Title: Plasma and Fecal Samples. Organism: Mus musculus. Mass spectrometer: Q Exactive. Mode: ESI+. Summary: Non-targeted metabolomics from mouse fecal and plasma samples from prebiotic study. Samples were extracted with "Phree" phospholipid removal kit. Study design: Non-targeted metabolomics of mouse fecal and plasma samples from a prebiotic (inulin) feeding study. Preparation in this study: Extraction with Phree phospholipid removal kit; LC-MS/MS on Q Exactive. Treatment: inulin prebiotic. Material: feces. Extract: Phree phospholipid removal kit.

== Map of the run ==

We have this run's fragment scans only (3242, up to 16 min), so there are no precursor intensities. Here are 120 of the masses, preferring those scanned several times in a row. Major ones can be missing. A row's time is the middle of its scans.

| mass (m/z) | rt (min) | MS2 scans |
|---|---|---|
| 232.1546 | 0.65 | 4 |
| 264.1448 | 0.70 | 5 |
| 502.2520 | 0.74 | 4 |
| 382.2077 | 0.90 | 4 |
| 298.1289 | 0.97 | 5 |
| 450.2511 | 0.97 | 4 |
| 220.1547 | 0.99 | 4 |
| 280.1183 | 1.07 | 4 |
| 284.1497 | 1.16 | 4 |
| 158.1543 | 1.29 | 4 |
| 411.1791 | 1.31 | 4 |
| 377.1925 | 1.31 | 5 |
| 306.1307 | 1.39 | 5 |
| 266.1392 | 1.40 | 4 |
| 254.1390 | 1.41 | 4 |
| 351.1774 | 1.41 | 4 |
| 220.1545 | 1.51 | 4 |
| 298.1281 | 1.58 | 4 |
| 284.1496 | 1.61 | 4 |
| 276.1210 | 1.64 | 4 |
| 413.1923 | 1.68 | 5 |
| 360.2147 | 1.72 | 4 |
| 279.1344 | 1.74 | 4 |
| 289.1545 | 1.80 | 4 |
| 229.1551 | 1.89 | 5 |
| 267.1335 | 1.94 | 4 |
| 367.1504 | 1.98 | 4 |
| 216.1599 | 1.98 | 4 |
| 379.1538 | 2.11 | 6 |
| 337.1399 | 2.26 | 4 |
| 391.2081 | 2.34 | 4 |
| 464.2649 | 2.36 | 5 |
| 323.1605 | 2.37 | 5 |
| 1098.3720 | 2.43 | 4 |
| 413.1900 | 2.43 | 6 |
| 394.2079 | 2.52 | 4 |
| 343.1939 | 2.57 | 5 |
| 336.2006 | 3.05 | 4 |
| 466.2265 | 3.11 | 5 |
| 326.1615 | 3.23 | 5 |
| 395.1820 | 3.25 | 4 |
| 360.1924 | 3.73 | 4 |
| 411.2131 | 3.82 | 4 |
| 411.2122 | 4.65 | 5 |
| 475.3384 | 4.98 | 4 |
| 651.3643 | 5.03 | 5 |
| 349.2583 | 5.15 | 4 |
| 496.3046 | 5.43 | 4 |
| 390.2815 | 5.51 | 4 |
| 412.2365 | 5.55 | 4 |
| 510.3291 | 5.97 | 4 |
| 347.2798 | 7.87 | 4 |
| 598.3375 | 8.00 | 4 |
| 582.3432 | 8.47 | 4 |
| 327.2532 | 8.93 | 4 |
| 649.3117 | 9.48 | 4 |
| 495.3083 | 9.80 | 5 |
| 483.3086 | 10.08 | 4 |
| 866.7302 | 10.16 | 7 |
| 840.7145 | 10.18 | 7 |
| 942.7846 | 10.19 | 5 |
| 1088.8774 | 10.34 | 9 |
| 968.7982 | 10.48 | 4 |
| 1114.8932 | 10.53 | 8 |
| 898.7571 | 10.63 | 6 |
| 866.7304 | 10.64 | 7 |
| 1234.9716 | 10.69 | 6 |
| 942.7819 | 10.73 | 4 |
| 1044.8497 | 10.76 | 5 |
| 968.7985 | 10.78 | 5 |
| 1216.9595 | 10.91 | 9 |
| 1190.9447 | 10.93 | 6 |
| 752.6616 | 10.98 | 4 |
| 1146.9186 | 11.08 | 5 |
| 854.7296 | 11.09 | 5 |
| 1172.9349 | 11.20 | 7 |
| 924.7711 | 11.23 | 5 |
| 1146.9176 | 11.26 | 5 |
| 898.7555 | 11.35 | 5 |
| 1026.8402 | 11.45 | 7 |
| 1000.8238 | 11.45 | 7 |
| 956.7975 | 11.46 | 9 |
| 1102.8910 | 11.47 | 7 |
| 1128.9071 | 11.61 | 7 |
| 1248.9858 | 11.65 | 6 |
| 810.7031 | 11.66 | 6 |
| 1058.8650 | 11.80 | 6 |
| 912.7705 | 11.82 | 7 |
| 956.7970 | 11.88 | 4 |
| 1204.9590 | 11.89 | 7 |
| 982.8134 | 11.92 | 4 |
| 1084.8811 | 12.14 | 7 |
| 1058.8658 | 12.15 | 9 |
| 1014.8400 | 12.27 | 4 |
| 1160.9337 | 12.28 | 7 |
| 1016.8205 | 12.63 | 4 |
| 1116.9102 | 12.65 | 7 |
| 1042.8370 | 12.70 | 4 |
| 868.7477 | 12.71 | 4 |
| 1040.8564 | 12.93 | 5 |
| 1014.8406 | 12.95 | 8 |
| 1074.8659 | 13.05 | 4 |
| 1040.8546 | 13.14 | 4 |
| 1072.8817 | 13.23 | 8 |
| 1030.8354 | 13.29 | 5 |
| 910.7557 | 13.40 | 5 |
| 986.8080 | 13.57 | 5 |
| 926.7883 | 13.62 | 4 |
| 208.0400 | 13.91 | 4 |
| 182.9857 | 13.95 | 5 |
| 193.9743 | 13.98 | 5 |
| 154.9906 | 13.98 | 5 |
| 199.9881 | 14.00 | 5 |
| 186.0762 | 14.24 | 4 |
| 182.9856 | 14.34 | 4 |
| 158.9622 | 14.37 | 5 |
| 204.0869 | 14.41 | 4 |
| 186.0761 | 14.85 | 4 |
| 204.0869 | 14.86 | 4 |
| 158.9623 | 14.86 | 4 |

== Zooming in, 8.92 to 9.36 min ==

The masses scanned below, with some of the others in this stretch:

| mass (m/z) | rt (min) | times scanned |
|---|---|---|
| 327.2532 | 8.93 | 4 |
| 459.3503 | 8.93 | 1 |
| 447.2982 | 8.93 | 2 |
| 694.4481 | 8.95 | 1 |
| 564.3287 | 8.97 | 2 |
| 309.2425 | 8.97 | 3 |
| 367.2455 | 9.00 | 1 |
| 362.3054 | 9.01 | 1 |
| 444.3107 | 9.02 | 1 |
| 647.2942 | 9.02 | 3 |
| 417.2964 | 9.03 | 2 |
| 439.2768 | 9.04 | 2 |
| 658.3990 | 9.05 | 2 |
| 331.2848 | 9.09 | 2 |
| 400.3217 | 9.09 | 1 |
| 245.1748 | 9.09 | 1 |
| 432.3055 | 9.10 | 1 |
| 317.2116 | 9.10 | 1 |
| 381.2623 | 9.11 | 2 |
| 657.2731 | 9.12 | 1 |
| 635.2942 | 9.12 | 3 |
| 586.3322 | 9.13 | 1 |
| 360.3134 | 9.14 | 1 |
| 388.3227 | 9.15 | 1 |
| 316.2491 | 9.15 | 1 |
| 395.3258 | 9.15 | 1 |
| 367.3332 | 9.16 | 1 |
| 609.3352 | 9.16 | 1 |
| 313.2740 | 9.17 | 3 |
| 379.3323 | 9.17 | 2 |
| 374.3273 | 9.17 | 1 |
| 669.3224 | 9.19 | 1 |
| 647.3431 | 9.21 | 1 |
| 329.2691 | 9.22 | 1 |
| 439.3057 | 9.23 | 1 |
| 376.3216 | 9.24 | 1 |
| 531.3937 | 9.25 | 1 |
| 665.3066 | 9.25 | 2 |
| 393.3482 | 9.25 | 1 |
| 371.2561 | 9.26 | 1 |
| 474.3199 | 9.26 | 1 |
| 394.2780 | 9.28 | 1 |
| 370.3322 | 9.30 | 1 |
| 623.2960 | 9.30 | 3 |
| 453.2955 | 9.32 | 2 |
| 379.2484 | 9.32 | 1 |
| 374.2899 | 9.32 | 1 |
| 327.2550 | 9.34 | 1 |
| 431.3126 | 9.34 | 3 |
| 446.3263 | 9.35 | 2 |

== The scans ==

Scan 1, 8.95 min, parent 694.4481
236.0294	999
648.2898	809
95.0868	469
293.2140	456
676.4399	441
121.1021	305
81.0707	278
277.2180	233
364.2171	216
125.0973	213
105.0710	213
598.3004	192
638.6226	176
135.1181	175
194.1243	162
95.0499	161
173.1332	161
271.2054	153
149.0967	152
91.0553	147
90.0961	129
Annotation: Mass differences fit H2O to 676.4399. Low-mass fragments fit 173.1332 C13H17+, 149.0967 C10H13O+, 121.1021 C9H13+, 95.0499 C6H7O+, 81.0707 C6H9+.

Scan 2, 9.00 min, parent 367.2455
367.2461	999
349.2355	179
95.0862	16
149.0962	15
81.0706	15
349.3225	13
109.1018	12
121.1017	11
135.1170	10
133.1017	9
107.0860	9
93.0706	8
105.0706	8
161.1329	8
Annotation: Likely bempedoic acid, CC(C)(CCCCCC(O)CCCCCC(C)(C)C(=O)O)C(=O)O or a close isomer (C19H36O5, [M+Na]+). Likely class: Fatty Acyls.
Fragment ions: 81.0706: C6H9+; 93.0706: C7H9+; 95.0862: C7H11+; 105.0706: C8H9+; 107.0860: C8H11+; 109.1018: C8H13+; 121.1017: C9H13+; 133.1017: C10H13+; 135.1170: C10H15+; 149.0962: C10H13O+; 161.1329: C12H17+; 349.2355: C19H34NaO4+ (loss of H2O); 367.2461: C19H36NaO5+ precursor

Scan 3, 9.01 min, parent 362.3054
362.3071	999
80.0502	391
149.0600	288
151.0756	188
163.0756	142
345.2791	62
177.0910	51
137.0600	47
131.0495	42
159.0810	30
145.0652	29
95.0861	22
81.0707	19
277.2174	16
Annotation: Ion formula C23H40NO2+; adduct and structure open. Likely class: Carboxylic acids and derivatives.
Fragment ions: 80.0502: C5H6N+; 81.0707: C6H9+; 95.0861: C7H11+; 131.0495: C9H7O+; 137.0600: C8H9O2+; 145.0652: C10H9O+; 149.0600: C9H9O2+; 151.0756: C9H11O2+; 159.0810: C11H11O+; 163.0756: C10H11O2+; 177.0910: C11H13O2+; 277.2174: C18H29O2+ (loss of C5H11N); 345.2791: C23H37O2+ (loss of NH3); 362.3071: C23H40NO2+ precursor

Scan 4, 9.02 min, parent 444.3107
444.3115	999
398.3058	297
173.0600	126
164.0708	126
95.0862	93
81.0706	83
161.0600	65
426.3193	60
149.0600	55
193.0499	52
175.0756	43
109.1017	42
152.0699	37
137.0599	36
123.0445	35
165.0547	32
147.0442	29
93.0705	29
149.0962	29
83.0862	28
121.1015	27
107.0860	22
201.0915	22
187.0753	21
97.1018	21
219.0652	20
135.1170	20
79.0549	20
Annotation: Ion formula C27H42NO4+; adduct and structure open.
Fragment ions: 79.0549: C6H7+; 81.0706: C6H9+; 83.0862: C6H11+; 93.0705: C7H9+; 95.0862: C7H11+; 97.1018: C7H13+; 107.0860: C8H11+; 109.1017: C8H13+; 121.1015: C9H13+; 123.0445: C7H7O2+; 135.1170: C10H15+; 137.0599: C8H9O2+; 147.0442: C9H7O2+; 149.0600: C9H9O2+; 149.0962: C10H13O+; 161.0600: C10H9O2+; 164.0708: C9H10NO2+; 165.0547: C9H9O3+; 173.0600: C11H9O2+; 175.0756: C11H11O2+; 187.0753: C12H11O2+; 193.0499: C10H9O4+; 201.0915: C13H13O2+; 219.0652: C12H11O4+; 398.3058: C26H40NO2+ (loss of CH2O2); 444.3115: C27H42NO4+ precursor

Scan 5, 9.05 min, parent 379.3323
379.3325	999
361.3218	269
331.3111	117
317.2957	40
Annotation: Ion formula C23H43N2O2+; adduct and structure open.
Fragment ions: 317.2957: C21H37N2+ (loss of C2H6O2); 331.3111: C22H39N2+ (loss of CH4O2); 361.3218: C23H41N2O+ (loss of H2O); 379.3325: C23H43N2O2+ precursor

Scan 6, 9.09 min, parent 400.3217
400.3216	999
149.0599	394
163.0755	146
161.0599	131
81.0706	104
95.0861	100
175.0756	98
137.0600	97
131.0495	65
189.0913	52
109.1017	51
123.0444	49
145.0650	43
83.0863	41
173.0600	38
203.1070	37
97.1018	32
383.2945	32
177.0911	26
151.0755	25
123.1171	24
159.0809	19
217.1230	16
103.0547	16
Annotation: Level 4: C26H41NO2 | [M+H]+.
Fragment ions: 81.0706: C6H9+; 83.0863: C6H11+; 95.0861: C7H11+; 97.1018: C7H13+; 103.0547: C8H7+; 109.1017: C8H13+; 123.0444: C7H7O2+; 123.1171: C9H15+; 131.0495: C9H7O+; 137.0600: C8H9O2+; 145.0650: C10H9O+; 149.0599: C9H9O2+; 151.0755: C9H11O2+; 159.0809: C11H11O+; 161.0599: C10H9O2+; 163.0755: C10H11O2+; 173.0600: C11H9O2+; 175.0756: C11H11O2+; 177.0911: C11H13O2+; 189.0913: C12H13O2+; 203.1070: C13H15O2+; 217.1230: C14H17O2+; 383.2945: C26H39O2+ (loss of NH3); 400.3216: C26H42NO2+ precursor

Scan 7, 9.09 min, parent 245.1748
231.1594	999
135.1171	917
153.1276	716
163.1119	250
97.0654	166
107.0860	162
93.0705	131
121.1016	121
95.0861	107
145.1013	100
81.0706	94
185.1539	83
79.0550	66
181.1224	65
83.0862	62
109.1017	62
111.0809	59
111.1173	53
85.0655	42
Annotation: Likely formula C13H24O4 ([M+H]+, ion C13H25O4+). Likely class: Fatty Acyls.
Fragment ions: 79.0550: C6H7+; 81.0706: C6H9+; 83.0862: C6H11+; 85.0655: C5H9O+; 93.0705: C7H9+; 95.0861: C7H11+; 97.0654: C6H9O+; 107.0860: C8H11+; 109.1017: C8H13+; 111.0809: C7H11O+; 111.1173: C8H15+; 121.1016: C9H13+; 135.1171: C10H15+; 145.1013: C11H13+; 153.1276: C10H17O+ (loss of C3H8O3); 163.1119: C11H15O+; 181.1224: C11H17O2+; 185.1539: C11H21O2+ (loss of C2H4O2); 231.1594: C12H23O4+ (loss of CH2)
Ranked candidates for C13H24O4 [M+H]+: Dimethyl undecanedioate, COC(=O)CCCCCCCCCC(=O)OC: 14%; 12-methoxy-12-oxododecanoic acid, COC(=O)CCCCCCCCCCC(=O)O: 4%; other: 82%

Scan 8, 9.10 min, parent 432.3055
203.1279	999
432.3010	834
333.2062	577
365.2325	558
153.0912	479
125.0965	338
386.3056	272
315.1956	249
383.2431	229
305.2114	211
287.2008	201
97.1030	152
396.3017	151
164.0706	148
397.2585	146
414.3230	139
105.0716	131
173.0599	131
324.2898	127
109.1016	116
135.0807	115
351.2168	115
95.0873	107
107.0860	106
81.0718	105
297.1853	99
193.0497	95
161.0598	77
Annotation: Low-mass fragments fit 135.0807 C9H11O+, 125.0965 C8H13O+, 109.1016 C8H13+, 107.0860 C8H11+.

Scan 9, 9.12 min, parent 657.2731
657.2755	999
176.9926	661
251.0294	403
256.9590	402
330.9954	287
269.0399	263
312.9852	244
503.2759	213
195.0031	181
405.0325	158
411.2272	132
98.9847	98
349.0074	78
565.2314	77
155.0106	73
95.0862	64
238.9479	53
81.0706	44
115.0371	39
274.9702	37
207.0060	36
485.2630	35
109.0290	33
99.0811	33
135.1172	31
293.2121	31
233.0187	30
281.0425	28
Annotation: Low-mass fragments fit 109.0290 C6H5O2+, 95.0862 C7H11+, 81.0706 C6H9+.

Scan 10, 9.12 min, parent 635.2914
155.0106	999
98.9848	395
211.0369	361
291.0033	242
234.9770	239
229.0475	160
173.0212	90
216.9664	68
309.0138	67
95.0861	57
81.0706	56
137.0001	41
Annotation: Low-mass fragments fit 95.0861 C7H11+, 81.0706 C6H9+.

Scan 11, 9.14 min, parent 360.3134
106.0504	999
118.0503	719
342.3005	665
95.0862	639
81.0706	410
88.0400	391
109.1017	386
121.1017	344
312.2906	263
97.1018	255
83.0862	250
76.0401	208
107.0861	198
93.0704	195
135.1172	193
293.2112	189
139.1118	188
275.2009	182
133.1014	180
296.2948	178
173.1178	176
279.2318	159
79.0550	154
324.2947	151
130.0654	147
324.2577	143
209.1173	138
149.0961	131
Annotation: Low-mass fragments fit 173.1178 C9H17O3+, 135.1172 C10H15+, 133.1014 C10H13+, 130.0654 C9H8N+, 121.1017 C9H13+, 118.0503 C4H8NO3+, 109.1017 C8H13+, 107.0861 C8H11+, 106.0504 C3H8NO3+, 97.1018 C7H13+, 95.0862 C7H11+, 93.0704 C7H9+, 88.0400 C3H6NO2+, 83.0862 C6H11+, 81.0706 C6H9+, 79.0550 C6H7+, 76.0401 C2H6NO2+.

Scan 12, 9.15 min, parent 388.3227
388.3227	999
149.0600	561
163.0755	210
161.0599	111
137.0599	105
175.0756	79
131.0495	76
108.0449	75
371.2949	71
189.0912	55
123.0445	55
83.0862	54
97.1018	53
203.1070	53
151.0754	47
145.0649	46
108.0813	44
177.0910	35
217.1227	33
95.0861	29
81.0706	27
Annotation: Ion formula C25H42NO2+; adduct and structure open.
Fragment ions: 81.0706: C6H9+; 83.0862: C6H11+; 95.0861: C7H11+; 97.1018: C7H13+; 108.0449: C6H6NO+; 108.0813: C7H10N+; 123.0445: C7H7O2+; 131.0495: C9H7O+; 137.0599: C8H9O2+; 145.0649: C10H9O+; 149.0600: C9H9O2+; 151.0754: C9H11O2+; 161.0599: C10H9O2+; 163.0755: C10H11O2+; 175.0756: C11H11O2+; 177.0910: C11H13O2+; 189.0912: C12H13O2+; 203.1070: C13H15O2+; 217.1227: C14H17O2+; 371.2949: C25H39O2+ (loss of NH3); 388.3227: C25H42NO2+ precursor

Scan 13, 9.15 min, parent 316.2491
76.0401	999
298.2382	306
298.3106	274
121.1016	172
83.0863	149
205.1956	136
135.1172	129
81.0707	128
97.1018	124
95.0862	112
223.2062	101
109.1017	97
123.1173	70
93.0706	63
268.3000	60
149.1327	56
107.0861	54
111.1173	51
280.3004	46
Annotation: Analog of 3-hydroxytetradecanoyl glycine (CCCCCCCCCCCC(O)CC(=O)NCC(=O)O); mass difference +14.0157, +CH2. That gives C17H33NO4 ([M+H]+). Reads as one more CH2 (methylated form or homolog). The scaffold is a hypothesis.
Fragment ions: 76.0401: C2H6NO2+; 81.0707: C6H9+; 83.0863: C6H11+; 93.0706: C7H9+; 95.0862: C7H11+; 97.1018: C7H13+; 107.0861: C8H11+; 109.1017: C8H13+; 111.1173: C8H15+; 121.1016: C9H13+; 123.1173: C9H15+; 135.1172: C10H15+; 149.1327: C11H17+; 205.1956: C15H25+; 223.2062: C15H27O+ (loss of C2H7NO3); 298.2382: C17H32NO3+ (loss of H2O)

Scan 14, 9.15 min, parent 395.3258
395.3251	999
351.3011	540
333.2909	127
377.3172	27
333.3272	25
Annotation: Ranked ion formulas (unconfirmed): C23H43N2O3+ 0.83. The first would be C23H42N2O3 as [M+H]+. Under C23H43N2O3+: fragments: 377.3172 C23H41N2O2+, 351.3011 C21H39N2O2+, 333.3272 C22H41N2+, 333.2909 C21H37N2O+.

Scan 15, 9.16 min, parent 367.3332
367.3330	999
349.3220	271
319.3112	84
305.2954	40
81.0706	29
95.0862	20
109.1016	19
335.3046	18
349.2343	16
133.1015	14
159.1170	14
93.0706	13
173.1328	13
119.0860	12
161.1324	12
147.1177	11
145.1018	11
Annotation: Tentative composition C22H43N2O2+. Another ion of the same compound would help confirm this.
Fragment ions: 81.0706: C6H9+; 93.0706: C7H9+; 95.0862: C7H11+; 109.1016: C8H13+; 119.0860: C9H11+; 133.1015: C10H13+; 145.1018: C11H13+; 147.1177: C11H15+; 159.1170: C12H15+; 161.1324: C12H17+; 173.1328: C13H17+; 305.2954: C20H37N2+ (loss of C2H6O2); 319.3112: C21H39N2+ (loss of CH4O2); 349.3220: C22H41N2O+ (loss of H2O); 367.3330: C22H43N2O2+ precursor

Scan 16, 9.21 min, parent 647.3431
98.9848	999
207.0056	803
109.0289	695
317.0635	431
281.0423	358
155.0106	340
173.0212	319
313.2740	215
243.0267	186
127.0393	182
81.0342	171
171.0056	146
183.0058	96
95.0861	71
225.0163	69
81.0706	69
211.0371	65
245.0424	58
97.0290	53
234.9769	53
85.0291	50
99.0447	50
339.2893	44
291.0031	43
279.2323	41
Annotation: Low-mass fragments fit 127.0393 C6H7O3+, 109.0289 C6H5O2+, 97.0290 C5H5O2+, 95.0861 C7H11+, 85.0291 C4H5O2+, 81.0706 C6H9+, 81.0342 C5H5O+. Ranked ion formulas (unconfirmed): C33H52NaO11+ 0.11.

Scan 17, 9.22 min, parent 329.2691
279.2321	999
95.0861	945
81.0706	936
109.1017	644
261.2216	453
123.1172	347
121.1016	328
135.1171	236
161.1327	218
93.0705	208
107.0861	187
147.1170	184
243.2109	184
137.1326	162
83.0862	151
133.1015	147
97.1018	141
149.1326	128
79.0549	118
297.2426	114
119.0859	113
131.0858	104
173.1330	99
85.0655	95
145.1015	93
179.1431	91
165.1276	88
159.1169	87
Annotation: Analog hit: 8-hydroxy-8-(3-octyloxiran-2-yl)octanoic acid | CCCCCCCCC1OC1C(O)CCCCCCC(=O)O | [M+H]+ | delta +14.0157 | +CH2. That gives C19H36O4 ([M+H]+). Probably one more CH2 (methylated form or homolog); the site is not known. The link is tentative.
Fragment ions: 79.0549: C6H7+; 81.0706: C6H9+; 83.0862: C6H11+; 85.0655: C5H9O+; 93.0705: C7H9+; 95.0861: C7H11+; 97.1018: C7H13+; 107.0861: C8H11+; 109.1017: C8H13+; 119.0859: C9H11+; 121.1016: C9H13+; 123.1172: C9H15+; 131.0858: C10H11+; 133.1015: C10H13+; 135.1171: C10H15+; 137.1326: C10H17+; 145.1015: C11H13+; 147.1170: C11H15+; 149.1326: C11H17+; 159.1169: C12H15+; 161.1327: C12H17+; 173.1330: C13H17+; 243.2109: C18H27+; 261.2216: C18H29O+; 279.2321: C18H31O2+

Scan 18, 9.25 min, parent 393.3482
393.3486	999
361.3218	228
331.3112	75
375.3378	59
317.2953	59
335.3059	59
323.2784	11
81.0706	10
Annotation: Ion formula C24H45N2O2+; adduct and structure open.
Fragment ions: 81.0706: C6H9+; 317.2953: C21H37N2+ (loss of C3H8O2); 331.3112: C22H39N2+ (loss of C2H6O2); 335.3059: C21H39N2O+ (loss of C3H6O); 361.3218: C23H41N2O+ (loss of CH4O); 375.3378: C24H43N2O+ (loss of H2O); 393.3486: C24H45N2O2+ precursor

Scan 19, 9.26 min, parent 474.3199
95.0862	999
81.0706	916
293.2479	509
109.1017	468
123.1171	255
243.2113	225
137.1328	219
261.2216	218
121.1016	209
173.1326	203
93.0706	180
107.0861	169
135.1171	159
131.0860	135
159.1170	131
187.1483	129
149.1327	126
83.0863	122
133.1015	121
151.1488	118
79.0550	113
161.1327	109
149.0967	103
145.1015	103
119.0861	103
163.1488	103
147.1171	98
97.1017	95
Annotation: Ion formula C28H44NO5+; adduct and structure open.
Fragment ions: 79.0550: C6H7+; 81.0706: C6H9+; 83.0863: C6H11+; 93.0706: C7H9+; 95.0862: C7H11+; 97.1017: C7H13+; 107.0861: C8H11+; 109.1017: C8H13+; 119.0861: C9H11+; 121.1016: C9H13+; 123.1171: C9H15+; 131.0860: C10H11+; 133.1015: C10H13+; 135.1171: C10H15+; 137.1328: C10H17+; 145.1015: C11H13+; 147.1171: C11H15+; 149.0967: C10H13O+; 149.1327: C11H17+; 151.1488: C11H19+; 159.1170: C12H15+; 161.1327: C12H17+; 163.1488: C12H19+; 173.1326: C13H17+; 187.1483: C14H19+; 243.2113: C18H27+; 261.2216: C18H29O+; 293.2479: C19H33O2+

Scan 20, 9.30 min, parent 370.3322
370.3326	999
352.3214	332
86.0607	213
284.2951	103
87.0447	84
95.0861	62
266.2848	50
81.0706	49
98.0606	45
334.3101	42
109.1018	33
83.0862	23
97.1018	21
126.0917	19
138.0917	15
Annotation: Ion formula C22H44NO3+; adduct and structure open.
Fragment ions: 81.0706: C6H9+; 83.0862: C6H11+; 86.0607: C4H8NO+; 87.0447: C4H7O2+; 95.0861: C7H11+; 97.1018: C7H13+; 98.0606: C5H8NO+; 109.1018: C8H13+; 126.0917: C7H12NO+; 138.0917: C8H12NO+; 266.2848: C18H36N+; 284.2951: C18H38NO+ (loss of C4H6O2); 334.3101: C22H40NO+ (loss of 2 H2O); 352.3214: C22H42NO2+ (loss of H2O); 370.3326: C22H44NO3+ precursor

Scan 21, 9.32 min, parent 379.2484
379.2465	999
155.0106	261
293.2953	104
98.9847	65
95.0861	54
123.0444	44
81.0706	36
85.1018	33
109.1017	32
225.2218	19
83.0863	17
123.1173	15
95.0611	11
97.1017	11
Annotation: Low-mass fragments fit 123.1173 C9H15+, 123.0444 C7H7O2+, 109.1017 C8H13+, 95.0861 C7H11+, 85.1018 C6H13+, 83.0863 C6H11+, 81.0706 C6H9+.

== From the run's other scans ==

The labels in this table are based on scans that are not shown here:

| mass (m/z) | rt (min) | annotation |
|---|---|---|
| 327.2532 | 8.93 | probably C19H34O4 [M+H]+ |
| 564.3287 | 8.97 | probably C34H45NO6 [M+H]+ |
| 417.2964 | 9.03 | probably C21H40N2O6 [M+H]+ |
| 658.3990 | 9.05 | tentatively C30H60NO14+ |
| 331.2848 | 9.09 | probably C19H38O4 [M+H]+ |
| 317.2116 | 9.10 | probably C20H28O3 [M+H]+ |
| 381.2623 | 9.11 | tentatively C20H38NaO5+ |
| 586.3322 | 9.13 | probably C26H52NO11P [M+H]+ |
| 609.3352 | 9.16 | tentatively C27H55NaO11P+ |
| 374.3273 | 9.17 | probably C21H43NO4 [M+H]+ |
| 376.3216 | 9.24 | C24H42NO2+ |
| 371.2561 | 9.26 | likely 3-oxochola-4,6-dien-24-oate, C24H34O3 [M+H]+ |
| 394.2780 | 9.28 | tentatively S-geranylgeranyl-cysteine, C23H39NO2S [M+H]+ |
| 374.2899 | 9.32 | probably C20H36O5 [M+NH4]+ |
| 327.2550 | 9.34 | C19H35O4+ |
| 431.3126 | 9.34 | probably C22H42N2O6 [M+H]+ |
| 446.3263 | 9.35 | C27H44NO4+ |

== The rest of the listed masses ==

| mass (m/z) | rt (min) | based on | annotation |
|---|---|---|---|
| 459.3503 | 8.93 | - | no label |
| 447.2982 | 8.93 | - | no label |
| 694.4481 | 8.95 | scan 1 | no label |
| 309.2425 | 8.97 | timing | probably [M+H-H2O]+ of the molecule that gives 327.2532 (C19H34O4) |
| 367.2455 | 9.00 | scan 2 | likely bempedoic acid or an isomer, C19H36O5 [M+Na]+ |
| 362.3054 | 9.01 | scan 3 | C23H40NO2+ |
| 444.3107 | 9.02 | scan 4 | C27H42NO4+ |
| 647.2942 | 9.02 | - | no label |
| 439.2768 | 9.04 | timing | probably [M+Na]+ of the molecule that gives 417.2964 (C21H40N2O6) |
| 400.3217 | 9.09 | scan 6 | probably C26H41NO2 [M+H]+ |
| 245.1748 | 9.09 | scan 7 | probably C13H24O4 [M+H]+ |
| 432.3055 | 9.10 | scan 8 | no label |
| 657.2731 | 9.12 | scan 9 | no label |
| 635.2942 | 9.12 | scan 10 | no label |
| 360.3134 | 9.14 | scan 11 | no label |
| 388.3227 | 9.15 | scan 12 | C25H42NO2+ |
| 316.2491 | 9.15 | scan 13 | probably C17H33NO4 [M+H]+ |
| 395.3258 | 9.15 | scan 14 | no label |
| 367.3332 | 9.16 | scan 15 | tentatively C22H43N2O2+ |
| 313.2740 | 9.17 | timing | probably [M+H-H2O]+ of the molecule that gives 331.2848 (C19H38O4) |
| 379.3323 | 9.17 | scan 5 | C23H43N2O2+ |
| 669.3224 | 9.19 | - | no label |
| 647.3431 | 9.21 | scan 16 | no label |
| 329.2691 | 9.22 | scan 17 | probably C19H36O4 [M+H]+ |
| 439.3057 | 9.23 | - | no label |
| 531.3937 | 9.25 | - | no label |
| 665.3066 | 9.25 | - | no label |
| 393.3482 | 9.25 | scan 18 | C24H45N2O2+ |
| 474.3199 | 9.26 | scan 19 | C28H44NO5+ |
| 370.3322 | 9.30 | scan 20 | C22H44NO3+ |
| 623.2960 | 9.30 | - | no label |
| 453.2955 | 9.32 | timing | probably [M+Na]+ of the molecule that gives 431.3126 (C22H42N2O6) |
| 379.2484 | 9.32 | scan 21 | no label |

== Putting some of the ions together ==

- At 8.93 min, 2 masses probably come from one molecule, C19H34O4: 327.2532 [M+H]+ and 309.2425 [M+H-H2O]+.
- At 9.03 min, 2 masses probably come from one molecule, C21H40N2O6: 417.2964 [M+H]+ and 439.2768 [M+Na]+.
- At 9.09 min, 2 masses probably come from one molecule, C19H38O4: 331.2848 [M+H]+ and 313.2740 [M+H-H2O]+.
- At 9.34 min, 2 masses probably come from one molecule, C22H42N2O6: 431.3126 [M+H]+ and 453.2955 [M+Na]+.